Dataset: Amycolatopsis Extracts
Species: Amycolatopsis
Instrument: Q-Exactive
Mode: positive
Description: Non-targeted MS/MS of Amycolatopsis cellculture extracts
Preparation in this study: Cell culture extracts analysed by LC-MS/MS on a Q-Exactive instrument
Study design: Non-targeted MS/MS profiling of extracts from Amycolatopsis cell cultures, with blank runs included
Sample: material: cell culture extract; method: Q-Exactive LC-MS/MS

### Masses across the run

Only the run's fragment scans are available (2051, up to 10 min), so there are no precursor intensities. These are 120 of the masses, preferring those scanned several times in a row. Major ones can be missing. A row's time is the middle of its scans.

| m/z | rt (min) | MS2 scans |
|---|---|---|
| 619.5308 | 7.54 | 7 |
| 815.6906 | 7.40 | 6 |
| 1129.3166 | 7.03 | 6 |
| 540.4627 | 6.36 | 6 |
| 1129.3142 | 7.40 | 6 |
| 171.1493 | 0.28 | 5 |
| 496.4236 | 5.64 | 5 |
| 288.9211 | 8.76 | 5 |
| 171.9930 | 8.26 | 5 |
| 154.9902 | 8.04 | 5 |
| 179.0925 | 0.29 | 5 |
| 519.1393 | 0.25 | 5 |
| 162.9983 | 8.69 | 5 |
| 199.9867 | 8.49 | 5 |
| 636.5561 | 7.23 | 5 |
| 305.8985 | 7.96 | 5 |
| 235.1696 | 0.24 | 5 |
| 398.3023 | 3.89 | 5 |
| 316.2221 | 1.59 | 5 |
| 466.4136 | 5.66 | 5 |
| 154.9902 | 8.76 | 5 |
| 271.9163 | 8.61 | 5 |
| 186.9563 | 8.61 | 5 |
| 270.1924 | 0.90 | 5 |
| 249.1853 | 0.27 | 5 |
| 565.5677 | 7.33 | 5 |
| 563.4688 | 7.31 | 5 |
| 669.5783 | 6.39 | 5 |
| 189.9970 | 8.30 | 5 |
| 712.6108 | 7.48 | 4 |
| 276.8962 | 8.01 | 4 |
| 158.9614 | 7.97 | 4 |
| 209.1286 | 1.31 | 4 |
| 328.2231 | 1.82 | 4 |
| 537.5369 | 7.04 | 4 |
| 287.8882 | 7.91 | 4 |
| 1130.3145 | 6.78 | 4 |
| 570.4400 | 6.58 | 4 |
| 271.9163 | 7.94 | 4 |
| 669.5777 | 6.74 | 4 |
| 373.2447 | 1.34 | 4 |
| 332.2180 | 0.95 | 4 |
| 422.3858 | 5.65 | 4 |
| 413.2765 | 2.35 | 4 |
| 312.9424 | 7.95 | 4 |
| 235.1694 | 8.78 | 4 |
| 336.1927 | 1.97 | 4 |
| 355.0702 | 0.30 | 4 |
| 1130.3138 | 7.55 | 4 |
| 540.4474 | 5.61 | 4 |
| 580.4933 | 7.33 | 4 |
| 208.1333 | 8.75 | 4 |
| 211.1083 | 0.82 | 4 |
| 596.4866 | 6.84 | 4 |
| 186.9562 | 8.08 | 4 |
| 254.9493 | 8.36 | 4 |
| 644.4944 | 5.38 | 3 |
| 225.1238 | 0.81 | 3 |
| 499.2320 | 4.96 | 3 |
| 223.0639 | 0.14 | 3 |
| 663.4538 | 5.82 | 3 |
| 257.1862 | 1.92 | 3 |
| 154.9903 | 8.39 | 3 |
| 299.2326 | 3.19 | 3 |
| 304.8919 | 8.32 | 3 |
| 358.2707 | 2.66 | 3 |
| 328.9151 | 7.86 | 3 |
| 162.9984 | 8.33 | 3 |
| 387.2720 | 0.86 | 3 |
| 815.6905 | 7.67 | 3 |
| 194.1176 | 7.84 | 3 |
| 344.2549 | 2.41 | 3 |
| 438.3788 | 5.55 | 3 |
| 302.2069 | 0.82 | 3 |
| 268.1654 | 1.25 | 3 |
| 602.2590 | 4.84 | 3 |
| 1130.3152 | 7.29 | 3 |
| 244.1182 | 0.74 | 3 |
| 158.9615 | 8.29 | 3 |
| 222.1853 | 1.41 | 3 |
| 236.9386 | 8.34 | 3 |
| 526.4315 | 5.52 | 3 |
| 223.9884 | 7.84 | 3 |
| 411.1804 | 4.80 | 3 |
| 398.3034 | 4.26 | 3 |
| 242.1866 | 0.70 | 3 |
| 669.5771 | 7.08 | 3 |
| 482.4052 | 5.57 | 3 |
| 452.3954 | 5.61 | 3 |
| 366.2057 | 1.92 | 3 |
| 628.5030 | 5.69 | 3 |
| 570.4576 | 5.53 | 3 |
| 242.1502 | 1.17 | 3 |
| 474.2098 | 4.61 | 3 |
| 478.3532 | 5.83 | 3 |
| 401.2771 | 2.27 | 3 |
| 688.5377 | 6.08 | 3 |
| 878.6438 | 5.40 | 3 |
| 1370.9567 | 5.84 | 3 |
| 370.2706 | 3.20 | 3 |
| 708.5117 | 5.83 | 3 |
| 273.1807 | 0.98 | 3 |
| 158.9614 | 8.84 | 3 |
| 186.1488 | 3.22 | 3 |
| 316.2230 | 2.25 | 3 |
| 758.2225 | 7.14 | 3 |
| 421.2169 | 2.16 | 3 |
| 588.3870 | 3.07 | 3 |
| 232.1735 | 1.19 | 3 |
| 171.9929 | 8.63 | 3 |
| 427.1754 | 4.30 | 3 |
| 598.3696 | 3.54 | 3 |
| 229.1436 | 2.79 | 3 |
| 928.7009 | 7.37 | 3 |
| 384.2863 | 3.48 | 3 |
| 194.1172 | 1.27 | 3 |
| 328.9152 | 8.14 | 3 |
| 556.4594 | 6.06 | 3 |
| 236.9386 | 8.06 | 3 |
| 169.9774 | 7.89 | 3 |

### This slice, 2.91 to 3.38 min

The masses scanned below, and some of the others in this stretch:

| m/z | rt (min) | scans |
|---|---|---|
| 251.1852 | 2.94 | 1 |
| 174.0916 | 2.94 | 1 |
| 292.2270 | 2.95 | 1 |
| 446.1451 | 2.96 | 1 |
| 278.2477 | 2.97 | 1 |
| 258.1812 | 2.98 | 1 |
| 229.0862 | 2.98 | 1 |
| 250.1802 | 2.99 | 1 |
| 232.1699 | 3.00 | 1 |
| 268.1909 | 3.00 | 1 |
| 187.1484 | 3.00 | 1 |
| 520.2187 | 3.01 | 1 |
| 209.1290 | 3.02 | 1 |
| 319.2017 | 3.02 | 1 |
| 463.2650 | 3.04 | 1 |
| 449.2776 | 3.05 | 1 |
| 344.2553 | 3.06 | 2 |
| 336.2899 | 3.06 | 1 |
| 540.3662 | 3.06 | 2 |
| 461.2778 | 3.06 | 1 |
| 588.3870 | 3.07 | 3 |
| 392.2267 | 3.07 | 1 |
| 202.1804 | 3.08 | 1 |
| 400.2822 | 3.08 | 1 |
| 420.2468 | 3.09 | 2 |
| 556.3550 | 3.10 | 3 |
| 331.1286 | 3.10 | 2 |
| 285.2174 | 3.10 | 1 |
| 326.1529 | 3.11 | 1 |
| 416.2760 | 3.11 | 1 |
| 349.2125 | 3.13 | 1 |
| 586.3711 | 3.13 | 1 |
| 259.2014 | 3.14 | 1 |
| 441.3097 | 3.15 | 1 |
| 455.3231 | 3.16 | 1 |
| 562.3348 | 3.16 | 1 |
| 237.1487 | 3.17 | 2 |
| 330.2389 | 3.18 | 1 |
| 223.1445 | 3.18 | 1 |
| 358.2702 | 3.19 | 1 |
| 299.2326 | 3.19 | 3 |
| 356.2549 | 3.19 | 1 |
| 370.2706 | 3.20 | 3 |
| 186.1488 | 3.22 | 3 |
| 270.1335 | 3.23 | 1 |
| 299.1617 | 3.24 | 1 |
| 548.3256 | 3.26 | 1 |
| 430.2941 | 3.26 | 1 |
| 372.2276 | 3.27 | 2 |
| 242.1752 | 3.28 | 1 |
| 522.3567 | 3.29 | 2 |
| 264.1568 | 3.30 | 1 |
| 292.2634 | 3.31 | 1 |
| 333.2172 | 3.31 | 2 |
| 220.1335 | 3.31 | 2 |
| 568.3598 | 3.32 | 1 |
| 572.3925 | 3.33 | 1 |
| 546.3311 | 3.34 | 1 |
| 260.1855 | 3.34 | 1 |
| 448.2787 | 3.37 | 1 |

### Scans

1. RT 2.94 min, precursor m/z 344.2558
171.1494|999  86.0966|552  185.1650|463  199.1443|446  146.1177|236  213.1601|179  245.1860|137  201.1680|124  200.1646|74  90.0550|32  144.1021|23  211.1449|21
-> Likely formula C17H33N3O4 ([M+H]+, ion C17H34N3O4+). Confidence 0.98. Class: Polypeptides.
Peak formulas, by exact mass: m/z 86.0966 C5H12N+; m/z 146.1177 C7H16NO2+ (C10H18N2O2 lost); m/z 171.1494 C9H19N2O+ (C8H15NO3 lost); m/z 185.1650 C10H21N2O+ (C7H13NO3 lost); m/z 199.1443 C10H19N2O2+ (C7H15NO2 lost); m/z 200.1646 C11H22NO2+ (C6H12N2O2 lost); m/z 213.1601 C11H21N2O2+ (C6H13NO2 lost); m/z 245.1860 C12H25N2O3+ (C5H9NO lost)

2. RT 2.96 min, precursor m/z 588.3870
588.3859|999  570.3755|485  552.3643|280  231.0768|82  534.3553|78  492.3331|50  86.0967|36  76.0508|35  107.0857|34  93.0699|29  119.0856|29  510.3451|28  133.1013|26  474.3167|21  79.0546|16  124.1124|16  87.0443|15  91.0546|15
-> Ion formula probably C32H55NNaO7+. Confidence 0.65.
Peak formulas, by exact mass: m/z 86.0967 C5H12N+; m/z 93.0699 C7H9+; m/z 107.0857 C8H11+; m/z 119.0856 C9H11+; m/z 133.1013 C10H13+; m/z 492.3331 C28H46NO6+ (C4H9NaO lost); m/z 510.3451 C28H48NO7+ (C4H7Na lost); m/z 570.3755 C32H53NNaO6+ (H2O lost); m/z 588.3859 C32H55NNaO7+ (precursor)

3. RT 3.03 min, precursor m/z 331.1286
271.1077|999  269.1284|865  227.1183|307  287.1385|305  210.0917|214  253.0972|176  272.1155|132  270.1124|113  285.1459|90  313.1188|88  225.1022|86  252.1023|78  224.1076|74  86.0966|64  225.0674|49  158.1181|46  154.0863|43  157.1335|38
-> Likely formula C17H18N2O5 ([M+H]+, ion C17H19N2O5+). Confidence 0.92.
Peak formulas, by exact mass: m/z 86.0966 C5H12N+; m/z 154.0863 C8H12NO2+ (C9H7NO3 lost); m/z 210.0917 C14H12NO+ (C3H7NO4 lost); m/z 224.1076 C15H14NO+ (C2H5NO4 lost); m/z 225.1022 C14H13N2O+ (C3H6O4 lost); m/z 227.1183 C14H15N2O+ (C3H4O4 lost); m/z 252.1023 C16H14NO2+ (CH5NO3 lost); m/z 253.0972 C15H13N2O2+ (C2H6O3 lost); m/z 269.1284 C16H17N2O2+ (CH2O3 lost); m/z 270.1124 C16H16NO3+ (CH3NO2 lost); m/z 271.1077 C15H15N2O3+ (C2H4O2 lost); m/z 272.1155 C15H16N2O3+•; m/z 287.1385 C16H19N2O3+ (CO2 lost); m/z 313.1188 C17H17N2O4+ (H2O lost)

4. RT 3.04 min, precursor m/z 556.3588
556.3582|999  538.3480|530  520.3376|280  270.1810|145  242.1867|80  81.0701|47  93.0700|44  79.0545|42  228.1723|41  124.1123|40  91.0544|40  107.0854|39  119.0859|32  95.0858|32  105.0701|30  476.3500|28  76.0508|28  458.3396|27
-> Likely formula C28H49N3O8 ([M+H]+, ion C28H50N3O8+). Confidence 0.74.
Peak formulas, by exact mass: m/z 79.0545 C6H7+; m/z 81.0701 C6H9+; m/z 91.0544 C7H7+; m/z 93.0700 C7H9+; m/z 95.0858 C7H11+; m/z 105.0701 C8H9+; m/z 107.0854 C8H11+; m/z 119.0859 C9H11+; m/z 124.1123 C8H14N+; m/z 242.1867 C12H24N3O2+; m/z 270.1810 C13H24N3O3+; m/z 458.3396 C27H44N3O3+; m/z 476.3500 C27H46N3O4+ (CH4O4 lost); m/z 520.3376 C28H46N3O6+ (2 H2O lost); m/z 538.3480 C28H48N3O7+ (H2O lost); m/z 556.3582 C28H50N3O8+ (precursor)

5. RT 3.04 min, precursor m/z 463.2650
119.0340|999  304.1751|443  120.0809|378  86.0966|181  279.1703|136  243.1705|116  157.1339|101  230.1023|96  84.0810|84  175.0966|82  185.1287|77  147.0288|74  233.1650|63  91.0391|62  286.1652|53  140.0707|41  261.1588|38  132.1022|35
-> Small ions: 157.1339 C8H17N2O+, 120.0809 C8H10N+, 91.0391 C3H7O3+, 86.0966 C5H12N+, 84.0810 C5H10N+. Tentative formulas, best first: C21H39N2O9+ 0.47. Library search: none.

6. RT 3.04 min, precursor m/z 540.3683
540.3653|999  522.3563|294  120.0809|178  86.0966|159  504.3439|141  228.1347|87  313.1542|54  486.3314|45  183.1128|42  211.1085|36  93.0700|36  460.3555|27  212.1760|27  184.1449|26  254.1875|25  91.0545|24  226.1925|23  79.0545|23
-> Mass differences fit H2O to 522.3563. Small ions: 120.0809 C8H10N+, 93.0700 C7H9+, 91.0545 C7H7+, 86.0966 C5H12N+, 79.0545 C6H7+. Formula: undetermined. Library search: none.

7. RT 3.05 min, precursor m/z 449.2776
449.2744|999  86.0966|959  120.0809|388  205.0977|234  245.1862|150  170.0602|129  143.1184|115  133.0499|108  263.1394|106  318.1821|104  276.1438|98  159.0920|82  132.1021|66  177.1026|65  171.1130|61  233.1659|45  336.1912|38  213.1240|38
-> Likely formula C23H36N4O5 ([M+H]+, ion C23H37N4O5+). Confidence 0.96. Class: Polypeptides.
Peak formulas, by exact mass: m/z 86.0966 C5H12N+; m/z 120.0809 C8H10N+; m/z 132.1021 C6H14NO2+; m/z 133.0499 C5H9O4+; m/z 143.1184 C7H15N2O+; m/z 159.0920 C10H11N2+; m/z 170.0602 C11H8NO+; m/z 171.1130 C8H15N2O2+; m/z 177.1026 C10H13N2O+; m/z 205.0977 C11H13N2O2+; m/z 233.1659 C14H21N2O+; m/z 245.1862 C12H25N2O3+; m/z 263.1394 C14H19N2O3+ (C9H18N2O2 lost); m/z 318.1821 C17H24N3O3+ (C6H13NO2 lost); m/z 449.2744 C23H37N4O5+ (precursor)

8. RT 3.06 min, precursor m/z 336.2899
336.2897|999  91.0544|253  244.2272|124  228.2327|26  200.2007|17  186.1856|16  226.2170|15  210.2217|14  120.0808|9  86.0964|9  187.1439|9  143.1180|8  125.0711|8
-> Likely formula C21H38NO2 ([M]+, ion C21H38NO2+). Confidence 0.91. Class: Benzene and substituted derivatives.
Possible structures for C21H38NO2 [M]+ (probability): C[N+](C)(CCCCCCCCCCC(O)CO)Cc1ccccc1 (in silico) 0.18; not listed 0.82
Peak formulas, by exact mass: m/z 91.0544 C7H7+; m/z 186.1856 C11H24NO+ (C10H14O lost); m/z 200.2007 C12H26NO+ (C9H12O lost); m/z 210.2217 C14H28N+ (C7H10O2 lost); m/z 226.2170 C14H28NO+ (C7H10O lost); m/z 228.2327 C14H30NO+ (C7H8O lost); m/z 244.2272 C14H30NO2+ (C7H8 lost); m/z 336.2897 C21H38NO2+ (precursor)

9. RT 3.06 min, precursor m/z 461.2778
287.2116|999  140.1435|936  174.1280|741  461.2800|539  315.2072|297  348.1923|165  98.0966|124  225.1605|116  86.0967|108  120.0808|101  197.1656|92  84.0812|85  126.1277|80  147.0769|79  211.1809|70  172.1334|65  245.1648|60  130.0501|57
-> Small ions: 174.1280 C12H16N+, 140.1435 C9H18N+, 130.0501 C5H8NO3+, 126.1277 C8H16N+, 120.0808 C8H10N+, 98.0966 C6H12N+, 86.0967 C5H12N+, 84.0812 C5H10N+. Formula: undetermined. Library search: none.

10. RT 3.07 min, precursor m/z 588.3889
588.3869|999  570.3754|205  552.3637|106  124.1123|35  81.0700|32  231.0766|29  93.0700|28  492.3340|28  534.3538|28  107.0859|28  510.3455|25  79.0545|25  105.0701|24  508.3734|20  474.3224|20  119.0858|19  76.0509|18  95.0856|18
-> Ion formula probably C32H55NNaO7+. Confidence 0.65.
Peak formulas, by exact mass: m/z 79.0545 C6H7+; m/z 81.0700 C6H9+; m/z 93.0700 C7H9+; m/z 95.0856 C7H11+; m/z 105.0701 C8H9+; m/z 107.0859 C8H11+; m/z 119.0858 C9H11+; m/z 124.1123 C8H14N+; m/z 474.3224 C28H44NO5+; m/z 492.3340 C28H46NO6+ (C4H9NaO lost); m/z 510.3455 C28H48NO7+ (C4H7Na lost); m/z 570.3754 C32H53NNaO6+ (H2O lost); m/z 588.3869 C32H55NNaO7+ (precursor)

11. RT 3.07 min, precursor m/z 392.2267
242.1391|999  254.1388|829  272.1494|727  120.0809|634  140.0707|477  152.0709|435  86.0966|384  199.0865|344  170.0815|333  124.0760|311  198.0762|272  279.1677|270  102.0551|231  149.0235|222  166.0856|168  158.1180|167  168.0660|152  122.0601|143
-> Small ions: 170.0815 C8H12NO3+, 168.0660 C8H10NO3+, 158.1180 C8H16NO2+, 152.0709 C8H10NO2+, 124.0760 C7H10NO+, 120.0809 C8H10N+, 102.0551 C4H8NO2+, 86.0966 C5H12N+. Formula: undetermined. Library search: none.

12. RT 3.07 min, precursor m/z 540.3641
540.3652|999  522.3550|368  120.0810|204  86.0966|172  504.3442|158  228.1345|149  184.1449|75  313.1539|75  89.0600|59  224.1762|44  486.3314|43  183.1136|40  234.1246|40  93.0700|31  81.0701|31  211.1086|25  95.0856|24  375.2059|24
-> Mass differences fit H2O to 522.3550, 2 H2O to 504.3442, 3 H2O to 486.3314. Tentative formulas, best first: C28H50N3O7+ 0.81. If right, neutral C28H49N3O7, [M+H]+. Under C28H50N3O7+: fragments: 522.3550 C28H48N3O6+, 504.3442 C28H46N3O5+, 486.3314 C28H44N3O4+, 234.1246 C12H16N3O2+, 228.1345 C10H18N3O3+, 224.1762 C12H22N3O+, 211.1086 C10H15N2O3+, 184.1449 C9H18N3O+, 183.1136 C9H15N2O2+, 120.0810 C8H10N+, 95.0856 C7H11+, 93.0700 C7H9+, 86.0966 C5H12N+, 81.0701 C6H9+. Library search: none.

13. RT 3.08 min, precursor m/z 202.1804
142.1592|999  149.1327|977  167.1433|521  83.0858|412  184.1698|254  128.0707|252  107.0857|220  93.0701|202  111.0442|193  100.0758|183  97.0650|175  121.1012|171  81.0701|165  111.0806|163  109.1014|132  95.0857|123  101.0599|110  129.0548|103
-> Ion formula C11H24NO2+; adduct and structure open. Confidence 1.00.
Peak formulas, by exact mass: m/z 81.0701 C6H9+; m/z 83.0858 C6H11+ (C5H13NO2 lost); m/z 93.0701 C7H9+; m/z 95.0857 C7H11+; m/z 97.0650 C6H9O+; m/z 100.0758 C5H10NO+ (C6H14O lost); m/z 101.0599 C5H9O2+ (C6H15N lost); m/z 107.0857 C8H11+; m/z 109.1014 C8H13+; m/z 111.0806 C7H11O+; m/z 121.1012 C9H13+; m/z 142.1592 C9H20N+ (C2H4O2 lost); m/z 149.1327 C11H17+ (2 H2O + NH3 lost); m/z 167.1433 C11H19O+ (H2O + NH3 lost); m/z 184.1698 C11H22NO+ (H2O lost)

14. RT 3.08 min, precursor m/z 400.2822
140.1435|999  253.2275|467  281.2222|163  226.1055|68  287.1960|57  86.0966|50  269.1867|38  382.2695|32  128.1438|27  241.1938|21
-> Small ions: 140.1435 C9H18N+. Tentative formulas, best first: C20H38N3O5+ 0.49. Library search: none.

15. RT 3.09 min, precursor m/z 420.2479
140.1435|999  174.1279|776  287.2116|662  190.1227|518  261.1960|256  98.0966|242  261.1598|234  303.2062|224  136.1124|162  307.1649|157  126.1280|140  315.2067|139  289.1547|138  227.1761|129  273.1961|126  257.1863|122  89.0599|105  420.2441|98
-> Small ions: 174.1279 C12H16N+, 140.1435 C9H18N+, 136.1124 C9H14N+, 126.1280 C8H16N+, 98.0966 C6H12N+, 89.0599 C4H9O2+. Tentative formulas, best first: C22H34N3O5+ 0.31. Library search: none.

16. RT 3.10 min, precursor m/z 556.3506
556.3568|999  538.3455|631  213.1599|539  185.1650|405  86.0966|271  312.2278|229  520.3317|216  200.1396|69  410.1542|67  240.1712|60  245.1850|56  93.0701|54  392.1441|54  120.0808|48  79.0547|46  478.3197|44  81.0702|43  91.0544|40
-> Mass differences fit 2 H2O to 520.3317. Small ions: 120.0808 C8H10N+, 93.0701 C7H9+, 91.0544 C7H7+, 86.0966 C5H12N+, 81.0702 C6H9+, 79.0547 C6H7+. Formula: undetermined. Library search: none.

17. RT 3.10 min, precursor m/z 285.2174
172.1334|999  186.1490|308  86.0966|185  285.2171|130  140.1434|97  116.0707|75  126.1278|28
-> Ion formula C15H29N2O3+; adduct and structure open. Confidence 1.00. Class: Carboxylic acids and derivatives.
Peak formulas, by exact mass: m/z 86.0966 C5H12N+ (C10H17NO3 lost); m/z 116.0707 C5H10NO2+ (C10H19NO lost); m/z 140.1434 C9H18N+ (C6H11NO3 lost); m/z 172.1334 C9H18NO2+ (C6H11NO lost); m/z 186.1490 C10H20NO2+ (C5H9NO lost); m/z 285.2171 C15H29N2O3+ (precursor)

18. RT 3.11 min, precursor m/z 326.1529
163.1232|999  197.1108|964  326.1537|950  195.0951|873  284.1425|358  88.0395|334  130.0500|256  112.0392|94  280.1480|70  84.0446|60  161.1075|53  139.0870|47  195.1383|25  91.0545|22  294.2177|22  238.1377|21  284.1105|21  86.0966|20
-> Ion formula probably C15H24N3O3S+. Confidence 0.79.
Peak formulas, by exact mass: m/z 84.0446 C4H6NO+; m/z 88.0395 C3H6NO2+; m/z 112.0392 C5H6NO2+; m/z 130.0500 C5H8NO3+ (C10H16N2S lost); m/z 139.0870 C7H11N2O+ (C8H13NO2S lost); m/z 161.1075 C10H13N2+ (C5H11NO3S lost); m/z 163.1232 C10H15N2+ (C5H9NO3S lost); m/z 195.0951 C10H15N2S+ (C5H9NO3 lost); m/z 197.1108 C10H17N2S+ (C5H7NO3 lost); m/z 280.1480 C14H22N3OS+ (CH2O2 lost); m/z 284.1425 C13H22N3O2S+ (C2H2O lost); m/z 326.1537 C15H24N3O3S+ (precursor)

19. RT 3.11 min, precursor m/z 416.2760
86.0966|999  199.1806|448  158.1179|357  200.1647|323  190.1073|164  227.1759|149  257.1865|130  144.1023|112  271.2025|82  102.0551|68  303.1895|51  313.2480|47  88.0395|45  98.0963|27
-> Likely formula C20H37N3O6 ([M+H]+, ion C20H38N3O6+). Confidence 0.93. Class: Polypeptides.
Peak formulas, by exact mass: m/z 86.0966 C5H12N+; m/z 88.0395 C3H6NO2+; m/z 102.0551 C4H8NO2+; m/z 144.1023 C7H14NO2+; m/z 158.1179 C8H16NO2+; m/z 190.1073 C8H16NO4+; m/z 199.1806 C11H23N2O+; m/z 200.1647 C11H22NO2+; m/z 227.1759 C12H23N2O2+ (C8H15NO4 lost); m/z 257.1865 C13H25N2O3+ (C7H13NO3 lost); m/z 271.2025 C14H27N2O3+ (C6H11NO3 lost); m/z 313.2480 C17H33N2O3+ (C3H5NO3 lost)

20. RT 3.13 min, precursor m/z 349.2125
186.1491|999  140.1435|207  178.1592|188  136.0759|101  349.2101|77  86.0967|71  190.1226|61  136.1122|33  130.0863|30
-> Ion formula probably C19H29N2O4+. Confidence 0.53.
Peak formulas, by exact mass: m/z 86.0967 C5H12N+; m/z 136.0759 C8H10NO+; m/z 140.1435 C9H18N+; m/z 178.1592 C12H20N+ (C7H9NO4 lost); m/z 186.1491 C10H20NO2+ (C9H9NO2 lost); m/z 190.1226 C12H16NO+ (C7H13NO3 lost); m/z 349.2101 C19H29N2O4+ (precursor)

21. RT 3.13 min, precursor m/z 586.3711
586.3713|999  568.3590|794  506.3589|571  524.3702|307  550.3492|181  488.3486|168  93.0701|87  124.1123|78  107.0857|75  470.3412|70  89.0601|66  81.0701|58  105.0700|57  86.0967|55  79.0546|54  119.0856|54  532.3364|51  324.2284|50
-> Mass differences fit H2O to 568.3590, 2 H2O to 550.3492. Small ions: 124.1123 C8H14N+, 119.0856 C9H11+, 107.0857 C8H11+, 105.0700 C8H9+, 93.0701 C7H9+, 89.0601 C4H9O2+, 86.0967 C5H12N+, 81.0701 C6H9+, 79.0546 C6H7+. Tentative formulas, best first: C27H57NO10P+ 0.41; C32H53NNaO7+ 0.35; C29H52N3O9+ 0.23. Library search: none.

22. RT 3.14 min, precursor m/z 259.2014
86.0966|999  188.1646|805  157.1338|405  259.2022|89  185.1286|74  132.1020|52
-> Likely formula C13H26N2O3 ([M+H]+, ion C13H27N2O3+). Confidence 0.99. Class: Carboxylic acids and derivatives.
Peak formulas, by exact mass: m/z 86.0966 C5H12N+ (C8H15NO3 lost); m/z 132.1020 C6H14NO2+ (C7H13NO lost); m/z 157.1338 C8H17N2O+ (C5H10O2 lost); m/z 185.1286 C9H17N2O2+ (C4H10O lost); m/z 188.1646 C10H22NO2+ (C3H5NO lost); m/z 259.2022 C13H27N2O3+ (precursor)

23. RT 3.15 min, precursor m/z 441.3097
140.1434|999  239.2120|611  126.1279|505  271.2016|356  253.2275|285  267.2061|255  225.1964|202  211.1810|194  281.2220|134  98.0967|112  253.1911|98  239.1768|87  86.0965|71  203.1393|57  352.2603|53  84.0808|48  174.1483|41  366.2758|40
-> Ion formula probably C22H41N4O5+. This scan alone may not settle the call. Confidence 0.72.
Peak formulas, by exact mass: m/z 84.0808 C5H10N+; m/z 86.0965 C5H12N+; m/z 98.0967 C6H12N+; m/z 126.1279 C8H16N+; m/z 140.1434 C9H18N+; m/z 174.1483 C9H20NO2+; m/z 203.1393 C9H19N2O3+; m/z 211.1810 C12H23N2O+; m/z 225.1964 C13H25N2O+; m/z 239.1768 C13H23N2O2+; m/z 239.2120 C14H27N2O+; m/z 253.1911 C14H25N2O2+ (C8H16N2O3 lost); m/z 253.2275 C15H29N2O+ (C7H12N2O4 lost); m/z 267.2061 C15H27N2O2+ (C7H14N2O3 lost); m/z 271.2016 C14H27N2O3+ (C8H14N2O2 lost); m/z 281.2220 C16H29N2O2+ (C6H12N2O3 lost); m/z 352.2603 C19H34N3O3+ (C3H7NO2 lost)

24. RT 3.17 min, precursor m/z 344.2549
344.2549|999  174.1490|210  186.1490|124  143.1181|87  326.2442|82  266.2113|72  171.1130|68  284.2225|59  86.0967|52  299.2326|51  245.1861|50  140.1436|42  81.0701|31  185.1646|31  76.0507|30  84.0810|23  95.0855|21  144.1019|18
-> Ion formula probably C17H34N3O4+. Confidence 0.80.
Peak formulas, by exact mass: m/z 81.0701 C6H9+; m/z 84.0810 C5H10N+; m/z 86.0967 C5H12N+; m/z 95.0855 C7H11+; m/z 140.1436 C9H18N+; m/z 143.1181 C7H15N2O+; m/z 144.1019 C7H14NO2+; m/z 171.1130 C8H15N2O2+ (C9H19NO2 lost); m/z 174.1490 C9H20NO2+ (C8H14N2O2 lost); m/z 185.1646 C10H21N2O+ (C7H13NO3 lost); m/z 186.1490 C10H20NO2+ (C7H14N2O2 lost); m/z 245.1861 C12H25N2O3+ (C5H9NO lost); m/z 266.2113 C16H28NO2+ (CH6N2O2 lost); m/z 284.2225 C16H30NO3+ (CH4N2O lost); m/z 299.2326 C16H31N2O3+ (CH3NO lost); m/z 326.2442 C17H32N3O3+ (H2O lost); m/z 344.2549 C17H34N3O4+ (precursor)

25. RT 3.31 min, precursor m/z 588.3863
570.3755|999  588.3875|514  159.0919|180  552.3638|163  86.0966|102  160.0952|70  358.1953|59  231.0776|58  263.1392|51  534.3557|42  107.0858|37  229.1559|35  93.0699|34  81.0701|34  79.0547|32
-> Ion formula probably C32H55NNaO7+. Confidence 0.65.
Peak formulas, by exact mass: m/z 86.0966 C5H12N+; m/z 570.3755 C32H53NNaO6+ (H2O lost); m/z 588.3875 C32H55NNaO7+ (precursor)

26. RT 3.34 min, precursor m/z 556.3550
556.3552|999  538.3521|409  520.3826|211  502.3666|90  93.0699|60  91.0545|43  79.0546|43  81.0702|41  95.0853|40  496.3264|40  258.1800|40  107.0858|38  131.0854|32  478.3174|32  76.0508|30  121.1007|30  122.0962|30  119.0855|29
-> Small ions: 131.0854 C10H11+, 122.0962 C8H12N+, 121.1007 C9H13+, 119.0855 C9H11+, 107.0858 C8H11+, 95.0853 C7H11+, 93.0699 C7H9+, 91.0545 C7H7+, 81.0702 C6H9+, 79.0546 C6H7+. Formula: undetermined. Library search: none.

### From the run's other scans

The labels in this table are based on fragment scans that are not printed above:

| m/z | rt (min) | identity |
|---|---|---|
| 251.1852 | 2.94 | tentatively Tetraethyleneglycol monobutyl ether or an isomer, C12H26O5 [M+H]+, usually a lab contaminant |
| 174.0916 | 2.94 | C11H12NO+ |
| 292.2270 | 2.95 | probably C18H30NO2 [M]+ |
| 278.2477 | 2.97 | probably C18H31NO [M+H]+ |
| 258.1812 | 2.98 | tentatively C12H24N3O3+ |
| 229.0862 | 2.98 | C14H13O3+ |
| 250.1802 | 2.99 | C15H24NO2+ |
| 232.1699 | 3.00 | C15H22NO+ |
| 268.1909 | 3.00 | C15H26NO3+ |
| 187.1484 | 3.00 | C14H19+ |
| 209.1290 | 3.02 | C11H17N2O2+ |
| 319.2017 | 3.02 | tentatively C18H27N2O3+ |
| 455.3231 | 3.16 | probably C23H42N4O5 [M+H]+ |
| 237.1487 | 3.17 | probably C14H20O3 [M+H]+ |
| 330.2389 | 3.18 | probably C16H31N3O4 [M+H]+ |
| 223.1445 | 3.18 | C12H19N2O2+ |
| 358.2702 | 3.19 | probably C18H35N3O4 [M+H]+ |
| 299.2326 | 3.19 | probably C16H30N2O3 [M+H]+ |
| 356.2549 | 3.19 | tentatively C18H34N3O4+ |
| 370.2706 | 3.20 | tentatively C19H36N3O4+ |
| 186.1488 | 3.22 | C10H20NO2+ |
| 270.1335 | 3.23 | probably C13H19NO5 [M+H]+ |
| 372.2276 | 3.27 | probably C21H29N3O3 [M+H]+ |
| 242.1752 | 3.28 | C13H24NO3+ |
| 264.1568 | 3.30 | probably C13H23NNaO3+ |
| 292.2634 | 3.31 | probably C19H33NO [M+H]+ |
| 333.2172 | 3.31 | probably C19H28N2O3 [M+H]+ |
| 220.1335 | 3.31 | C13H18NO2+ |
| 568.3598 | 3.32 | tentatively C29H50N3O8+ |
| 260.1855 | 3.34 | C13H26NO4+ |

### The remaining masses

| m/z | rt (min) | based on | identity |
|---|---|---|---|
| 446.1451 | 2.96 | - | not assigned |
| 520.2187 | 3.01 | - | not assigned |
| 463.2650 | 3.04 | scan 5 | not assigned |
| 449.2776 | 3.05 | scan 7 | probably C23H36N4O5 [M+H]+ |
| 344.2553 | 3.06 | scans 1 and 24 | probably C17H33N3O4 [M+H]+ |
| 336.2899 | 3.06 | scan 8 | probably C21H38NO2 [M]+ |
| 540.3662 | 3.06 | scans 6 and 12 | not assigned |
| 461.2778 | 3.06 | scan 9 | not assigned |
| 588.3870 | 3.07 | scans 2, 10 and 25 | tentatively C32H55NNaO7+ |
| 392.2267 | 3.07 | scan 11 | not assigned |
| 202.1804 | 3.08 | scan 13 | C11H24NO2+ |
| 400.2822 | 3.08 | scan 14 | not assigned |
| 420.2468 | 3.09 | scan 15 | not assigned |
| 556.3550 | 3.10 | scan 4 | probably C28H49N3O8 [M+H]+ |
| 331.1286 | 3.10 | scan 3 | probably C17H18N2O5 [M+H]+ |
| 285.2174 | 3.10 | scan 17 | C15H29N2O3+ |
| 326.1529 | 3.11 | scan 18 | tentatively C15H24N3O3S+ |
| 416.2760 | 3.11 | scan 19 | probably C20H37N3O6 [M+H]+ |
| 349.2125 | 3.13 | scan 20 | tentatively C19H29N2O4+ |
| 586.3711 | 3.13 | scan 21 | not assigned |
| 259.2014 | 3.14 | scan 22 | probably C13H26N2O3 [M+H]+ |
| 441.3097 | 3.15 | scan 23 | tentatively C22H41N4O5+ |
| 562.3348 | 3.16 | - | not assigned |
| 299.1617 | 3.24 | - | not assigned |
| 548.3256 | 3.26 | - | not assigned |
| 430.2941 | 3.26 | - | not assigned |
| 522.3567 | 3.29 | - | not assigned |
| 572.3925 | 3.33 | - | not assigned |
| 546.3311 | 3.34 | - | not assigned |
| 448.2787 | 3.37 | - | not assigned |